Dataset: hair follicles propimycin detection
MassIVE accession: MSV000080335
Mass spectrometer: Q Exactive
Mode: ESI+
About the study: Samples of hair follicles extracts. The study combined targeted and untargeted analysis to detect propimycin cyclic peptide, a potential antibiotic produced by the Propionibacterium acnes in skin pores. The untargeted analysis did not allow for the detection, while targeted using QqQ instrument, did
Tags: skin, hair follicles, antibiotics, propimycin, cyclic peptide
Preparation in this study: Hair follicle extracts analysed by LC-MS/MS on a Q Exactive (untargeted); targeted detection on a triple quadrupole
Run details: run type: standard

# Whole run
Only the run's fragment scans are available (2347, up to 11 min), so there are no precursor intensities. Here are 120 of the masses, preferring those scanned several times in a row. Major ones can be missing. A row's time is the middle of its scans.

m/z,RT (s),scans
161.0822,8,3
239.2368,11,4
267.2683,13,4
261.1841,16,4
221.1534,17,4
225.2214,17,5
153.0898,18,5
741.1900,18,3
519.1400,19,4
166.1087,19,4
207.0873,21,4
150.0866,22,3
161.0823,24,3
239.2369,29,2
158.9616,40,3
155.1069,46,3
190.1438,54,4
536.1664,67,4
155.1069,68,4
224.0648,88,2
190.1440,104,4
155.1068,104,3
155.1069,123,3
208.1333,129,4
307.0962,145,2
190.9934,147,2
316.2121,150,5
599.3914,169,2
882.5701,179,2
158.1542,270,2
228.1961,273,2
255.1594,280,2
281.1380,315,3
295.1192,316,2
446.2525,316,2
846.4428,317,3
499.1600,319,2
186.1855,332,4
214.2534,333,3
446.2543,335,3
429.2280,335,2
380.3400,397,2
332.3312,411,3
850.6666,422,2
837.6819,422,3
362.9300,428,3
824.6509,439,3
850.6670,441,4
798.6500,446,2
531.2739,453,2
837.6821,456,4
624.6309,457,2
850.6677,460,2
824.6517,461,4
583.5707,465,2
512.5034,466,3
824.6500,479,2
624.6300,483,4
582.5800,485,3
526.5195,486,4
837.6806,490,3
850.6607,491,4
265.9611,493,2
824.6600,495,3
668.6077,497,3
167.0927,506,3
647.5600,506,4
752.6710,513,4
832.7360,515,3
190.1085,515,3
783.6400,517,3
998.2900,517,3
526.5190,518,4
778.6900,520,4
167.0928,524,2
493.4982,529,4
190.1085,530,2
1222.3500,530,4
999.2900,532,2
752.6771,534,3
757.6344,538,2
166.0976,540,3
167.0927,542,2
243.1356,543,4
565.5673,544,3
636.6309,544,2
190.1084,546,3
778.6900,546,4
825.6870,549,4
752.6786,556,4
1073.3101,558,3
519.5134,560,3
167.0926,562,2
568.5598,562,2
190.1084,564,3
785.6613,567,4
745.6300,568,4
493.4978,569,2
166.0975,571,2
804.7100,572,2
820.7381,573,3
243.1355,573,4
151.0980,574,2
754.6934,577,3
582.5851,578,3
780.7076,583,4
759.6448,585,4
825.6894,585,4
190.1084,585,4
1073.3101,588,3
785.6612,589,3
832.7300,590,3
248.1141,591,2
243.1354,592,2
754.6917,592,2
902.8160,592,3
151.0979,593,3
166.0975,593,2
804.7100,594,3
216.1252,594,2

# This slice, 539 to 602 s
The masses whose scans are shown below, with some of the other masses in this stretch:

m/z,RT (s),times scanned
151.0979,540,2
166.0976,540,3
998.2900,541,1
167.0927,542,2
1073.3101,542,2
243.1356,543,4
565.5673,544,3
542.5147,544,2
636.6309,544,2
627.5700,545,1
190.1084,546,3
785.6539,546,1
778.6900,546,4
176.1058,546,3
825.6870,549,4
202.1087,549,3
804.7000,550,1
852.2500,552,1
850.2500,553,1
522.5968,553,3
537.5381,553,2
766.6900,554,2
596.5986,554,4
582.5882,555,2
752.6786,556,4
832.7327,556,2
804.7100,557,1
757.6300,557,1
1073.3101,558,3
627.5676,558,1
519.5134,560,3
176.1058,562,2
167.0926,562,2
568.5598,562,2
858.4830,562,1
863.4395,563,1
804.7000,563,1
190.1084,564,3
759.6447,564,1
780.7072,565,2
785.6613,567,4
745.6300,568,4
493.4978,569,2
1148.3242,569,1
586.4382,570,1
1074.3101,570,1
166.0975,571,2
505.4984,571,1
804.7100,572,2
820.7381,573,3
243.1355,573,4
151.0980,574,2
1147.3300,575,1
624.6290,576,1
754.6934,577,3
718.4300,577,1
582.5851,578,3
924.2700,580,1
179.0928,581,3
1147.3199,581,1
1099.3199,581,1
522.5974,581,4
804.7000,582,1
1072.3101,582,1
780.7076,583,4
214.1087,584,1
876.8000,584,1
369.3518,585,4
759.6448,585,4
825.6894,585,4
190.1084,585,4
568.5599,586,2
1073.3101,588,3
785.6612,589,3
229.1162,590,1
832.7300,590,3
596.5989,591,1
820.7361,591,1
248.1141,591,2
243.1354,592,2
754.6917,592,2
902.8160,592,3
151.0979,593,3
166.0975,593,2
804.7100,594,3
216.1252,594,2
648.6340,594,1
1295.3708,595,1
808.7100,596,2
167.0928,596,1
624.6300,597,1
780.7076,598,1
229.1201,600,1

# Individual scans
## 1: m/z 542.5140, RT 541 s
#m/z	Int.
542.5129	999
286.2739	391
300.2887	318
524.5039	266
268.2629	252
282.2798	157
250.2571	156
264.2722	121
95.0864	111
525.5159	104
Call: Likely formula C33H67NO4 ([M+H]+, ion C33H68NO4+). Likely class: Sphingolipids.
Peak formulas, by exact mass: 542.5129 precursor; 524.5039 C33H66NO3+ (loss of H2O); 300.2887 C18H38NO2+; 286.2739 C17H36NO2+; 282.2798 C18H36NO+; 268.2629 C17H34NO+; 95.0864 C7H11+

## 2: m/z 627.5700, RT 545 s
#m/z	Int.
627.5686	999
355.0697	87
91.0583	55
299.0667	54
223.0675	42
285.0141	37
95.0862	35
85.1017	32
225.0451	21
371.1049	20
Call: Ion formula C40H76NaO3+; adduct and structure open. Another ion of the same compound would help confirm this.

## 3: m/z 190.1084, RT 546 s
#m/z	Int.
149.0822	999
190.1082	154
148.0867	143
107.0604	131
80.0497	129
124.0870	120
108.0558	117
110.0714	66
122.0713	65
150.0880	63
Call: Ion formula C9H12N5+; adduct and structure open.
Peak formulas, by exact mass: 190.1082 precursor; 149.0822 C7H9N4+ (loss of C2H3N); 148.0867 C8H10N3+ (loss of CH2N2); 124.0870 C6H10N3+ (loss of C3H2N2); 122.0713 C6H8N3+ (loss of C3H4N2); 110.0714 C5H8N3+ (loss of C4H4N2); 108.0558 C5H6N3+ (loss of C4H6N2); 107.0604 C6H7N2+ (loss of C3H5N3); 80.0497 C5H6N+

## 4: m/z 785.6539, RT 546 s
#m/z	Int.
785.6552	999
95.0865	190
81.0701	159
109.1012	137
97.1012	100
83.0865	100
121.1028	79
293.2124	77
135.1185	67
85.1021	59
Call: Low-mass fragments fit 109.1012 C8H13+, 97.1012 C7H13+, 95.0865 C7H11+, 85.1021 C6H13+, 83.0865 C6H11+, 81.0701 C6H9+.

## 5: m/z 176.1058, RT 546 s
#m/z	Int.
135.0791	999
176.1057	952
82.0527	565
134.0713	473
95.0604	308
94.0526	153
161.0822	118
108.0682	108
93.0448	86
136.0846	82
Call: Ion formula C9H15NNaO+; adduct and structure open. Another ion of the same compound would help confirm this.

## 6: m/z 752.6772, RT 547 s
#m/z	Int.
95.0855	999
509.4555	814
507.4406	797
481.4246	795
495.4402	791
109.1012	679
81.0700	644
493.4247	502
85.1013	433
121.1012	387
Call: Level 3: TG 43:1 | C46H86O6 | [M+NH4]+. Only the total of carbons and double bonds is known.
Peak formulas, by exact mass: 509.4555 C32H61O4+; 507.4406 C32H59O4+; 495.4402 C31H59O4+; 493.4247 C31H57O4+; 481.4246 C30H57O4+; 121.1012 C9H13+; 109.1012 C8H13+; 95.0855 C7H11+; 85.1013 C6H13+; 81.0700 C6H9+

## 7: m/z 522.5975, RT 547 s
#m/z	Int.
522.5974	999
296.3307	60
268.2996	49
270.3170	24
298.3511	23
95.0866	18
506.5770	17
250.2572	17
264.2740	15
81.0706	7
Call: Ion formula C36H76N+; adduct and structure open. Likely class: Organonitrogen compounds.
Peak formulas, by exact mass: 522.5974 precursor; 296.3307 C20H42N+; 270.3170 C18H40N+; 268.2996 C18H38N+
Possible structures for C36H76N [M]+ (probability): hexadecyl-dimethyl-octadecylazanium, CCCCCCCCCCCCCCCCCC[N+](C)(C)CCCCCCCCCCCCCCCC, p=0.24; CCCCCCCCCCCCCCCC[N+](C)(C)CCCCCCCCC(CC(C)(C)C)C(C)(C)C, p=0.05; hexadecyl-dimethyl-octadecan-2-ylazanium, CCCCCCCCCCCCCCCCC(C)[N+](C)(C)CCCCCCCCCCCCCCCC, p=0.05; something else, p=0.66

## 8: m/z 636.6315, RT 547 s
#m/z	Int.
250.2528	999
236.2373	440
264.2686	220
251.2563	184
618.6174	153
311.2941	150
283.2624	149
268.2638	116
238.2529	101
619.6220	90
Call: Likely formula C41H81NO3 ([M+H]+, ion C41H82NO3+).
Peak formulas, by exact mass: 618.6174 C41H80NO2+ (loss of H2O); 311.2941 C20H39O2+; 283.2624 C18H35O2+; 268.2638 C17H34NO+; 264.2686 C18H34N+; 250.2528 C17H32N+; 238.2529 C16H32N+; 236.2373 C16H30N+

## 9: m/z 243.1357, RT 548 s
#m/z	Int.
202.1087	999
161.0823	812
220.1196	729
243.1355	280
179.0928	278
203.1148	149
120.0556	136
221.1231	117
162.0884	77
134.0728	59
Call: Ion formula C12H15N6+; adduct and structure open. Another ion of the same compound would help confirm this.
Peak formulas, by exact mass: 243.1355 precursor; 202.1087 C10H12N5+ (loss of C2H3N); 161.0823 C8H9N4+ (loss of C4H6N2); 134.0728 C7H8N3+; 120.0556 C6H6N3+

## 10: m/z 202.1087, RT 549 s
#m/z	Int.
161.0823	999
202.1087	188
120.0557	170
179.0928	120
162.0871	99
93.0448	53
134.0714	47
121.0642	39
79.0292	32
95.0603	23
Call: Ion formula C10H12N5+; adduct and structure open.
Peak formulas, by exact mass: 202.1087 precursor; 161.0823 C8H9N4+ (loss of C2H3N); 134.0714 C7H8N3+ (loss of C3H4N2); 120.0557 C6H6N3+ (loss of C4H6N2); 93.0448 C5H5N2+

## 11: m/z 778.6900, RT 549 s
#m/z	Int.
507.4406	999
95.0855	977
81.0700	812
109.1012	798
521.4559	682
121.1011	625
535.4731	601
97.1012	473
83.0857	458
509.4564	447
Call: [M+NH4]+ of TG 45:2, C48H88O6 (rule-based lipid annotation). Only the total of carbons and double bonds is known.
Peak formulas, by exact mass: 535.4731 C34H63O4+; 521.4559 C33H61O4+; 509.4564 C32H61O4+; 507.4406 C32H59O4+; 121.1011 C9H13+; 109.1012 C8H13+; 97.1012 C7H13+; 95.0855 C7H11+; 83.0857 C6H11+; 81.0700 C6H9+

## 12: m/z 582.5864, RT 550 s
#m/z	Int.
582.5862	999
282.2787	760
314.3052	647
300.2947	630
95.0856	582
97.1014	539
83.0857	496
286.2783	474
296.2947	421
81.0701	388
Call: Low-mass fragments fit 97.1014 C7H13+, 95.0856 C7H11+, 83.0857 C6H11+, 81.0701 C6H9+.

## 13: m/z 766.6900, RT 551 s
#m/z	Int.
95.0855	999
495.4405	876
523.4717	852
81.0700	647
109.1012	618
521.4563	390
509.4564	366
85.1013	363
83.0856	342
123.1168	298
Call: [M+NH4]+ of TG 44:1, C47H88O6 (rule-based lipid annotation).
Peak formulas, by exact mass: 523.4717 C33H63O4+; 521.4563 C33H61O4+; 509.4564 C32H61O4+; 495.4405 C31H59O4+; 123.1168 C9H15+; 109.1012 C8H13+; 95.0855 C7H11+; 85.1013 C6H13+; 83.0856 C6H11+; 81.0700 C6H9+

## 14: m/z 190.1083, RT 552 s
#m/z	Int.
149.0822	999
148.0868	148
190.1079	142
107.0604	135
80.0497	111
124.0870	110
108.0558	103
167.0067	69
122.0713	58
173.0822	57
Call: Ion formula C9H12N5+; adduct and structure open.
Peak formulas, by exact mass: 190.1079 precursor; 173.0822 C9H9N4+ (loss of NH3); 149.0822 C7H9N4+ (loss of C2H3N); 148.0868 C8H10N3+ (loss of CH2N2); 124.0870 C6H10N3+ (loss of C3H2N2); 122.0713 C6H8N3+ (loss of C3H4N2); 108.0558 C5H6N3+ (loss of C4H6N2); 107.0604 C6H7N2+ (loss of C3H5N3); 80.0497 C5H6N+

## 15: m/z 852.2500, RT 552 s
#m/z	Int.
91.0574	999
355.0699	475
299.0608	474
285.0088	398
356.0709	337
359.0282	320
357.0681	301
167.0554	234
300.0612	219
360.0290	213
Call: Reads as siloxane background ion.

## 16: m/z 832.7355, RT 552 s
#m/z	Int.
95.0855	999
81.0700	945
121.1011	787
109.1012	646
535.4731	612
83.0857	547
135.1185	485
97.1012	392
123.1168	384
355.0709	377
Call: Ion formula C52H98NO6+; adduct and structure open. Likely class: Glycerolipids.
Peak formulas, by exact mass: 535.4731 C34H63O4+; 123.1168 C9H15+; 121.1011 C9H13+; 109.1012 C8H13+; 97.1012 C7H13+; 95.0855 C7H11+; 83.0857 C6H11+; 81.0700 C6H9+

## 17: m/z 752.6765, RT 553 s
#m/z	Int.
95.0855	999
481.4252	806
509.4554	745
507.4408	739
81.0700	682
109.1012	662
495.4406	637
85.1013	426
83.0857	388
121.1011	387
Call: [M+NH4]+ of TG 43:1, C46H86O6 (rule-based lipid annotation).
Peak formulas, by exact mass: 509.4554 C32H61O4+; 507.4408 C32H59O4+; 495.4406 C31H59O4+; 481.4252 C30H57O4+; 121.1011 C9H13+; 109.1012 C8H13+; 95.0855 C7H11+; 85.1013 C6H13+; 83.0857 C6H11+; 81.0700 C6H9+

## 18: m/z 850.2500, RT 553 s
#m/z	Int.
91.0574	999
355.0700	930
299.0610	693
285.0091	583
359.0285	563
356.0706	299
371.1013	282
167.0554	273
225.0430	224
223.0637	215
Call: Reads as siloxane background ion.

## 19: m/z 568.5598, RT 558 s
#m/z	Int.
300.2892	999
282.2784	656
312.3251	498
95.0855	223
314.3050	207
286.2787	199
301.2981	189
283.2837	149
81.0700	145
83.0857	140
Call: Low-mass fragments fit 95.0855 C7H11+, 83.0857 C6H11+, 81.0700 C6H9+.

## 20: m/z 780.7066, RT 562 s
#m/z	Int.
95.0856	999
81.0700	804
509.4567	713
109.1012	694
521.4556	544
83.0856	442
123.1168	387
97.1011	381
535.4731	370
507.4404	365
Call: Lipid: TG 45:1 (C48H90O6, [M+NH4]+). Sum composition; the individual chains are not resolved.
Peak formulas, by exact mass: 535.4731 C34H63O4+; 521.4556 C33H61O4+; 509.4567 C32H61O4+; 507.4404 C32H59O4+; 123.1168 C9H15+; 109.1012 C8H13+; 97.1011 C7H13+; 95.0856 C7H11+; 83.0856 C6H11+; 81.0700 C6H9+

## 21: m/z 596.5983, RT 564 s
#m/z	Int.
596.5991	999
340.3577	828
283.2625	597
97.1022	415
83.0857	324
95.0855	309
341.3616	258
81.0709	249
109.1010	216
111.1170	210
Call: Tentative composition C38H78NO3+.
Peak formulas, by exact mass: 596.5991 precursor; 340.3577 C22H46NO+; 283.2625 C18H35O2+; 111.1170 C8H15+; 109.1010 C8H13+; 97.1022 C7H13+; 95.0855 C7H11+; 83.0857 C6H11+; 81.0709 C6H9+

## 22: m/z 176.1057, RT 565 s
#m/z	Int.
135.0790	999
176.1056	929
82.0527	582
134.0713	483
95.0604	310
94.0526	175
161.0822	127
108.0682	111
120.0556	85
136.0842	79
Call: Ion formula C9H15NNaO+; adduct and structure open. Another ion of the same compound would help confirm this.
Peak formulas, by exact mass: 176.1056 precursor; 135.0790 C7H12NaO+ (loss of C2H3N)

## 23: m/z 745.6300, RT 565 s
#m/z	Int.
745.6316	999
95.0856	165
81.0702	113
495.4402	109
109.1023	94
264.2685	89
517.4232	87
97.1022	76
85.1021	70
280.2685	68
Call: Low-mass fragments fit 109.1023 C8H13+, 97.1022 C7H13+, 95.0856 C7H11+, 85.1021 C6H13+, 81.0702 C6H9+. Candidate ion formulas, none certain: C42H85N2O8+ 0.19.

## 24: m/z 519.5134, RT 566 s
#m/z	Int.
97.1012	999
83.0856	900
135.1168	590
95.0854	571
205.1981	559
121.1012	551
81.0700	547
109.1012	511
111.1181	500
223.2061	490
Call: Low-mass fragments fit 135.1168 C10H15+, 121.1012 C9H13+, 111.1181 C8H15+, 109.1012 C8H13+, 97.1012 C7H13+, 95.0854 C7H11+, 83.0856 C6H11+, 81.0700 C6H9+. Candidate ion formulas, none certain: C35H67O2+ 0.41.

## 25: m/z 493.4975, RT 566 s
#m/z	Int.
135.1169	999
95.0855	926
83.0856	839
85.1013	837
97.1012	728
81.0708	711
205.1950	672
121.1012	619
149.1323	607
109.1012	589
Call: Tentative composition C33H65O2+.
Peak formulas, by exact mass: 205.1950 C15H25+; 149.1323 C11H17+; 135.1169 C10H15+; 121.1012 C9H13+; 109.1012 C8H13+; 97.1012 C7H13+; 95.0855 C7H11+; 85.1013 C6H13+; 83.0856 C6H11+; 81.0708 C6H9+
Possible structures for C33H64O2 [M+H]+ (probability): heptadecyl (Z)-hexadec-9-enoate, CCCCCCC=CCCCCCCCC(=O)OCCCCCCCCCCCCCCCCC, p=0.17; something else, p=0.83

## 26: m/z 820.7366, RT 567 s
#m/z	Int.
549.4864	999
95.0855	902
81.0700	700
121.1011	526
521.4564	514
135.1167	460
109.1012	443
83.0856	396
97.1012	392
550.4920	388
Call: [M+NH4]+ of TG 48:2, C51H94O6 (rule-based lipid annotation).
Peak formulas, by exact mass: 549.4864 C35H65O4+; 521.4564 C33H61O4+; 135.1167 C10H15+; 121.1011 C9H13+; 109.1012 C8H13+; 97.1012 C7H13+; 95.0855 C7H11+; 83.0856 C6H11+; 81.0700 C6H9+

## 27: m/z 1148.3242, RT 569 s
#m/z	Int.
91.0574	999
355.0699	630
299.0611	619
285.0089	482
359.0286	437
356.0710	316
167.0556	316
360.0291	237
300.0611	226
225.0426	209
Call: Reads as siloxane background ion.

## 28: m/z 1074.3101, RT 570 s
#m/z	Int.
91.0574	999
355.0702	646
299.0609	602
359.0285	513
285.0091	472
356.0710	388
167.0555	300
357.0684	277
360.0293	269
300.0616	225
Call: Reads as siloxane background ion.

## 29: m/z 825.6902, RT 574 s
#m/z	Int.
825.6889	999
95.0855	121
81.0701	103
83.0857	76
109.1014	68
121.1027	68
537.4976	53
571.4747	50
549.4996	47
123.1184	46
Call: Tentative composition C51H94NaO6+.
Peak formulas, by exact mass: 825.6889 precursor; 549.4996 C37H66NaO+; 537.4976 C36H66NaO+; 109.1014 C8H13+; 95.0855 C7H11+; 83.0857 C6H11+; 81.0701 C6H9+

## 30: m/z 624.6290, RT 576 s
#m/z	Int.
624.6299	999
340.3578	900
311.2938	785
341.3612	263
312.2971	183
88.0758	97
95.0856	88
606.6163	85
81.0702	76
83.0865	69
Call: Tentatively 2-[2-hydroxyethyl(octadecyl)amino]ethyl octadecanoate, CCCCCCCCCCCCCCCCCCN(CCO)CCOC(=O)CCCCCCCCCCCCCCCCC or a related isomer (C40H81NO3, [M+H]+). Likely class: Fatty Acyls.
Peak formulas, by exact mass: 624.6299 precursor; 606.6163 C40H80NO2+ (loss of H2O); 340.3578 C22H46NO+; 311.2938 C20H39O2+; 95.0856 C7H11+; 88.0758 C4H10NO+; 83.0865 C6H11+; 81.0702 C6H9+

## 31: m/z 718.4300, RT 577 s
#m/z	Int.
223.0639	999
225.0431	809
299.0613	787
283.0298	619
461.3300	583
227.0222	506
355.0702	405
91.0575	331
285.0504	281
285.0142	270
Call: Reads as siloxane background ion.

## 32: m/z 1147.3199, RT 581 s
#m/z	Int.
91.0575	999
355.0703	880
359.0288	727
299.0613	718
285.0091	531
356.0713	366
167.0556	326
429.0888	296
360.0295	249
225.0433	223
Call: Reads as siloxane background ion.

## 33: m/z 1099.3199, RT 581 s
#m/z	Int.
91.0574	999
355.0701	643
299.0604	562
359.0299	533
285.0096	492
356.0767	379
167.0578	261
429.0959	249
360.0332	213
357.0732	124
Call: Reads as siloxane background ion.

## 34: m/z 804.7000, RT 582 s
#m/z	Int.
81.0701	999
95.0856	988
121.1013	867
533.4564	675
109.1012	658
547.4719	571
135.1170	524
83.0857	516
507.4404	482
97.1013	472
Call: C50H94NO6+ fits the precursor's mass; [M+NH4]+ of C50H90O6. Structure not assigned.
Peak formulas, by exact mass: 547.4719 C35H63O4+; 533.4564 C34H61O4+; 507.4404 C32H59O4+; 135.1170 C10H15+; 121.1013 C9H13+; 109.1012 C8H13+; 97.1013 C7H13+; 95.0856 C7H11+; 83.0857 C6H11+; 81.0701 C6H9+

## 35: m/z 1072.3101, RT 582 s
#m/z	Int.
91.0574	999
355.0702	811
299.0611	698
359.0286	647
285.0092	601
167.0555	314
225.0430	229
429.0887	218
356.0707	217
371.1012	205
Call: Reads as siloxane background ion.

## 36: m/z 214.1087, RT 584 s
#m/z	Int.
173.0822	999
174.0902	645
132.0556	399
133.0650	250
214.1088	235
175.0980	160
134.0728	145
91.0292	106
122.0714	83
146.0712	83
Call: Ion formula C11H12N5+; adduct and structure open.
Peak formulas, by exact mass: 214.1088 precursor; 175.0980 C9H11N4+ (loss of C2HN); 173.0822 C9H9N4+ (loss of C2H3N); 146.0712 C8H8N3+ (loss of C3H4N2); 132.0556 C7H6N3+ (loss of C4H6N2); 122.0714 C6H8N3+ (loss of C5H4N2); 91.0292 C5H3N2+

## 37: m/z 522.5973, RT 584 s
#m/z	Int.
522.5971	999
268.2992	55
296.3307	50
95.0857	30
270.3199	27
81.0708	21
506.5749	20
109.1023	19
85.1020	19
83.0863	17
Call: Ion formula C36H76N+; adduct and structure open. Likely class: Organonitrogen compounds.
Peak formulas, by exact mass: 522.5971 precursor; 296.3307 C20H42N+; 268.2992 C18H38N+; 85.1020 C6H13+; 83.0863 C6H11+

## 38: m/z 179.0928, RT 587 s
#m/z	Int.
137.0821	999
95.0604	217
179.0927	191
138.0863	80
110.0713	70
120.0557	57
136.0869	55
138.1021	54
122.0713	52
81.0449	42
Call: Likely formula C8H10N4O ([M+H]+, ion C8H11N4O+).
Peak formulas, by exact mass: 179.0927 precursor; 137.0821 C6H9N4+ (loss of C2H2O); 136.0869 C7H10N3+ (loss of HNCO); 122.0713 C6H8N3+ (loss of C2H3NO); 120.0557 C6H6N3+ (loss of C2H5NO); 110.0713 C5H8N3+ (loss of C3H3NO); 95.0604 C5H7N2+ (loss of C3H4N2O); 81.0449 C4H5N2+ (loss of C4H6N2O)

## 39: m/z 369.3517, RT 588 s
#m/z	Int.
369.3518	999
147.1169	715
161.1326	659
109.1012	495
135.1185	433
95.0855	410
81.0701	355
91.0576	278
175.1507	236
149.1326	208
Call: Likely formula C27H48O2 ([M+H-2H2O]+, ion C27H45+). Likely class: Steroids and steroid derivatives.
Peak formulas, by exact mass: 369.3518 precursor; 161.1326 C12H17+; 149.1326 C11H17+; 147.1169 C11H15+; 109.1012 C8H13+; 95.0855 C7H11+; 81.0701 C6H9+
Possible structures for C27H48O2 [M+H-2H2O]+ (probability): 5-beta-cholestan-3-beta,6-beta-diol, CC(C)CCCC(C)C1CCC2C3CC(O)C4CC(O)CCC4(C)C3CCC12C, p=0.13; CC(C)CCCC(C)C1CCC2C3CCC4CC(O)CC(O)C4(C)C3CCC12C, p=0.06; 5beta-cholestane-3alpha,7alpha-diol, CC(C)CCCC(C)C1CCC2C3C(O)CC4CC(O)CCC4(C)C3CCC12C, p=0.05; 5alpha-Hydroxycholesterol, CC(C)CCCC(C)C1CCC2C3CCC4(O)CC(O)CCC4(C)C3CCC12C, p=0.05; something else, p=0.71

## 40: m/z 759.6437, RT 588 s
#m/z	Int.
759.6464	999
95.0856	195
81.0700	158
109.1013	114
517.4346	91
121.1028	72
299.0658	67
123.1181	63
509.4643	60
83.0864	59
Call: Tentative composition C46H88NaO6+.
Peak formulas, by exact mass: 759.6464 precursor; 123.1181 C9H15+; 109.1013 C8H13+; 95.0856 C7H11+; 83.0864 C6H11+; 81.0700 C6H9+

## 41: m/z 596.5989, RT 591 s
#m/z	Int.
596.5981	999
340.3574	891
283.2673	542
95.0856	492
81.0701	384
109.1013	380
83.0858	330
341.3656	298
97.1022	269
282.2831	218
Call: Tentative composition C38H78NO3+.
Peak formulas, by exact mass: 596.5981 precursor; 340.3574 C22H46NO+; 109.1013 C8H13+; 97.1022 C7H13+; 95.0856 C7H11+; 83.0858 C6H11+; 81.0701 C6H9+

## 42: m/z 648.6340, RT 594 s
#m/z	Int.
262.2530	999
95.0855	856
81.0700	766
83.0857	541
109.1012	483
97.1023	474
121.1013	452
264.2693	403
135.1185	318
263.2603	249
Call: Low-mass fragments fit 121.1013 C9H13+, 109.1012 C8H13+, 97.1023 C7H13+, 95.0855 C7H11+, 83.0857 C6H11+, 81.0700 C6H9+. Candidate ion formulas, none certain: C42H82NO3+ 0.20.

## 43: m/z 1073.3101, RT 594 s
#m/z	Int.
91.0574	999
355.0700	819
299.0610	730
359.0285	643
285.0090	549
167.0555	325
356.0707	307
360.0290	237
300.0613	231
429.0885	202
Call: Reads as siloxane background ion.

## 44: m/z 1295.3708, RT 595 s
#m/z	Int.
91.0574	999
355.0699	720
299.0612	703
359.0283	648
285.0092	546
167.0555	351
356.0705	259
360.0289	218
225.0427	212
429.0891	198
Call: Reads as siloxane background ion.

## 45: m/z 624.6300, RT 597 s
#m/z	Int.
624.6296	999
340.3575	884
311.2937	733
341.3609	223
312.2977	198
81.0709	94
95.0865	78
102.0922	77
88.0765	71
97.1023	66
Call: Tentatively 2-[2-hydroxyethyl(octadecyl)amino]ethyl octadecanoate, CCCCCCCCCCCCCCCCCCN(CCO)CCOC(=O)CCCCCCCCCCCCCCCCC or a related isomer (C40H81NO3, [M+H]+). Likely class: Fatty Acyls.
Peak formulas, by exact mass: 624.6296 precursor; 340.3575 C22H46NO+; 311.2937 C20H39O2+; 102.0922 C5H12NO+; 97.1023 C7H13+; 95.0865 C7H11+; 88.0765 C4H10NO+; 81.0709 C6H9+

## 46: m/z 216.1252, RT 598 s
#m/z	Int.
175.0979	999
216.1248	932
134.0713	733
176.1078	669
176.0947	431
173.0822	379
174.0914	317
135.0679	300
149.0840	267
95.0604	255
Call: Low-mass fragments fit 95.0604 C5H7N2+.

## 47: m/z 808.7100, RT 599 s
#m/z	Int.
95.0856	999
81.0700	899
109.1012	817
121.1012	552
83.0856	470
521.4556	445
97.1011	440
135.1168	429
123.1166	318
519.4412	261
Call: Low-mass fragments fit 135.1168 C10H15+, 121.1012 C9H13+, 109.1012 C8H13+, 97.1011 C7H13+, 95.0856 C7H11+, 83.0856 C6H11+, 81.0700 C6H9+.

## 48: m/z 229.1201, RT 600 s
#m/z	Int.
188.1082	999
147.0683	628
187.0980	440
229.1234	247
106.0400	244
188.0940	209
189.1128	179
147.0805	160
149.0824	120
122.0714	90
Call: Tentative composition C11H13N6+.

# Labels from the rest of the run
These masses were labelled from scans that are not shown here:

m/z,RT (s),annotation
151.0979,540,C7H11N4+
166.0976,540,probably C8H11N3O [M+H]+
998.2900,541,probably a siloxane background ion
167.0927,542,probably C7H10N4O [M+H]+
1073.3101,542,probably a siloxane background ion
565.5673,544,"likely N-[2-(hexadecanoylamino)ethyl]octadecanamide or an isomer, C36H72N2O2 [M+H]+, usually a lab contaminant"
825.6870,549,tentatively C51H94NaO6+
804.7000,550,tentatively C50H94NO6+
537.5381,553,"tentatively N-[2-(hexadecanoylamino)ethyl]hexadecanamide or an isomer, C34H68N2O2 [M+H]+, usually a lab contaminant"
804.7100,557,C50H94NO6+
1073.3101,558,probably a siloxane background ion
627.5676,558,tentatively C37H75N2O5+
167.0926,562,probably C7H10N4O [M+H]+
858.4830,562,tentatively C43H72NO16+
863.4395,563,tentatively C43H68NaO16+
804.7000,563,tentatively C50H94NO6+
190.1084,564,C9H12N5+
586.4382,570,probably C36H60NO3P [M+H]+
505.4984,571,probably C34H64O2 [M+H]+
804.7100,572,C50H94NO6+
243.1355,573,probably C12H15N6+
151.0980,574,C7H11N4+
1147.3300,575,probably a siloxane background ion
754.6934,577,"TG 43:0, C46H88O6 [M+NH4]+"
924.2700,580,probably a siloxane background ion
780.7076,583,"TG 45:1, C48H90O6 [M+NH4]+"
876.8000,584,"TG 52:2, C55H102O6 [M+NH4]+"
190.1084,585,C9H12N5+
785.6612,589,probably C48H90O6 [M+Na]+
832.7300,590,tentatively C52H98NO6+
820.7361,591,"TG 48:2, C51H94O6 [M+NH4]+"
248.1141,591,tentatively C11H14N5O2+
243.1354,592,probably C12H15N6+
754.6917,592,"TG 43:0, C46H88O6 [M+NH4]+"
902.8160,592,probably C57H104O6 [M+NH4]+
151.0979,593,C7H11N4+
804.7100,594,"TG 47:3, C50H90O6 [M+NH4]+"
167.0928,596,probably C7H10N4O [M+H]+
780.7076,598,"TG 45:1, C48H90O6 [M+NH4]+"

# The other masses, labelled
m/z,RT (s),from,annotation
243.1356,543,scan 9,probably C12H15N6+
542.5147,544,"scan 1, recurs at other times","probably C33H67NO4 [M+H]+ (perhaps background, or a peak's tail)"
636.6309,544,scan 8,probably C41H81NO3 [M+H]+
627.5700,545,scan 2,probably C40H76NaO3+
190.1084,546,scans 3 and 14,C9H12N5+
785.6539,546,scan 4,unknown
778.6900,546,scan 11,"TG 45:2, C48H88O6 [M+NH4]+"
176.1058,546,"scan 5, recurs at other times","probably C9H15NNaO+ (perhaps background, or a peak's tail)"
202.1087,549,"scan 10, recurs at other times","C10H12N5+ (perhaps background, or a peak's tail)"
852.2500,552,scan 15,probably a siloxane background ion
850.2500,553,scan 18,probably a siloxane background ion
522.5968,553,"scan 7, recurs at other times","C36H76N+ (perhaps background, or a peak's tail)"
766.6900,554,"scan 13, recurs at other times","TG 44:1, C47H88O6 [M+NH4]+ (perhaps background, or a peak's tail)"
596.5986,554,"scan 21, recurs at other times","tentatively C38H78NO3+ (perhaps background, or a peak's tail)"
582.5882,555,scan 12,unknown
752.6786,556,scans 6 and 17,"TG 43:1, C46H86O6 [M+NH4]+"
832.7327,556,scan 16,C52H98NO6+
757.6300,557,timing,probably [M+Na]+ of the molecule that gives 752.6786 (TG 43:1)
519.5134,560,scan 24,unknown
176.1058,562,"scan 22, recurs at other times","probably C9H15NNaO+ (perhaps background, or a peak's tail)"
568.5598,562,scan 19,unknown
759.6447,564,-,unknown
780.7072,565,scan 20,"TG 45:1, C48H90O6 [M+NH4]+"
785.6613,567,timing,probably [M+Na]+ of the molecule that gives 780.7072 (TG 45:1)
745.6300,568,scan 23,unknown
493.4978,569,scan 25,tentatively C33H65O2+
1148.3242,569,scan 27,probably a siloxane background ion
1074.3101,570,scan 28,probably a siloxane background ion
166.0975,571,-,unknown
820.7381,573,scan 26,"TG 48:2, C51H94O6 [M+NH4]+"
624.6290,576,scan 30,"tentatively 2-[2-hydroxyethyl(octadecyl)amino]ethyl octadecanoate or an isomer, C40H81NO3 [M+H]+, usually a lab contaminant"
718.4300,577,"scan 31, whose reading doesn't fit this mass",unknown
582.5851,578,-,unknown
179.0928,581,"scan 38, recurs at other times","probably C8H10N4O [M+H]+ (perhaps background, or a peak's tail)"
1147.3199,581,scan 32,probably a siloxane background ion
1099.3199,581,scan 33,probably a siloxane background ion
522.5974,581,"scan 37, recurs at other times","C36H76N+ (perhaps background, or a peak's tail)"
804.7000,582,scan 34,probably C50H90O6 [M+NH4]+
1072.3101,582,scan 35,probably a siloxane background ion
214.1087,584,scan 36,C11H12N5+
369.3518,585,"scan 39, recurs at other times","probably C27H48O2 [M+H-2H2O]+ (perhaps background, or a peak's tail)"
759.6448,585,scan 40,tentatively C46H88NaO6+
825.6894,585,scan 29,tentatively C51H94NaO6+
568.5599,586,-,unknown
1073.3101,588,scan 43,probably a siloxane background ion
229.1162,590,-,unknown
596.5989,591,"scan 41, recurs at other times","tentatively C38H78NO3+ (perhaps background, or a peak's tail)"
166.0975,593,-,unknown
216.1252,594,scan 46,unknown
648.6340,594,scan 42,unknown
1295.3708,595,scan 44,probably a siloxane background ion
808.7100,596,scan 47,unknown
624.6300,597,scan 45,"tentatively 2-[2-hydroxyethyl(octadecyl)amino]ethyl octadecanoate or an isomer, C40H81NO3 [M+H]+, usually a lab contaminant"
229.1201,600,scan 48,tentatively C11H13N6+

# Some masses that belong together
- At 556 s, 2 masses probably come from one molecule, TG 43:1 (C46H86O6): 752.6786 [M+NH4]+ and 757.6300 [M+Na]+.
- At 565 s, 2 masses probably come from one molecule, TG 45:1 (C48H90O6): 780.7072 [M+NH4]+ and 785.6613 [M+Na]+.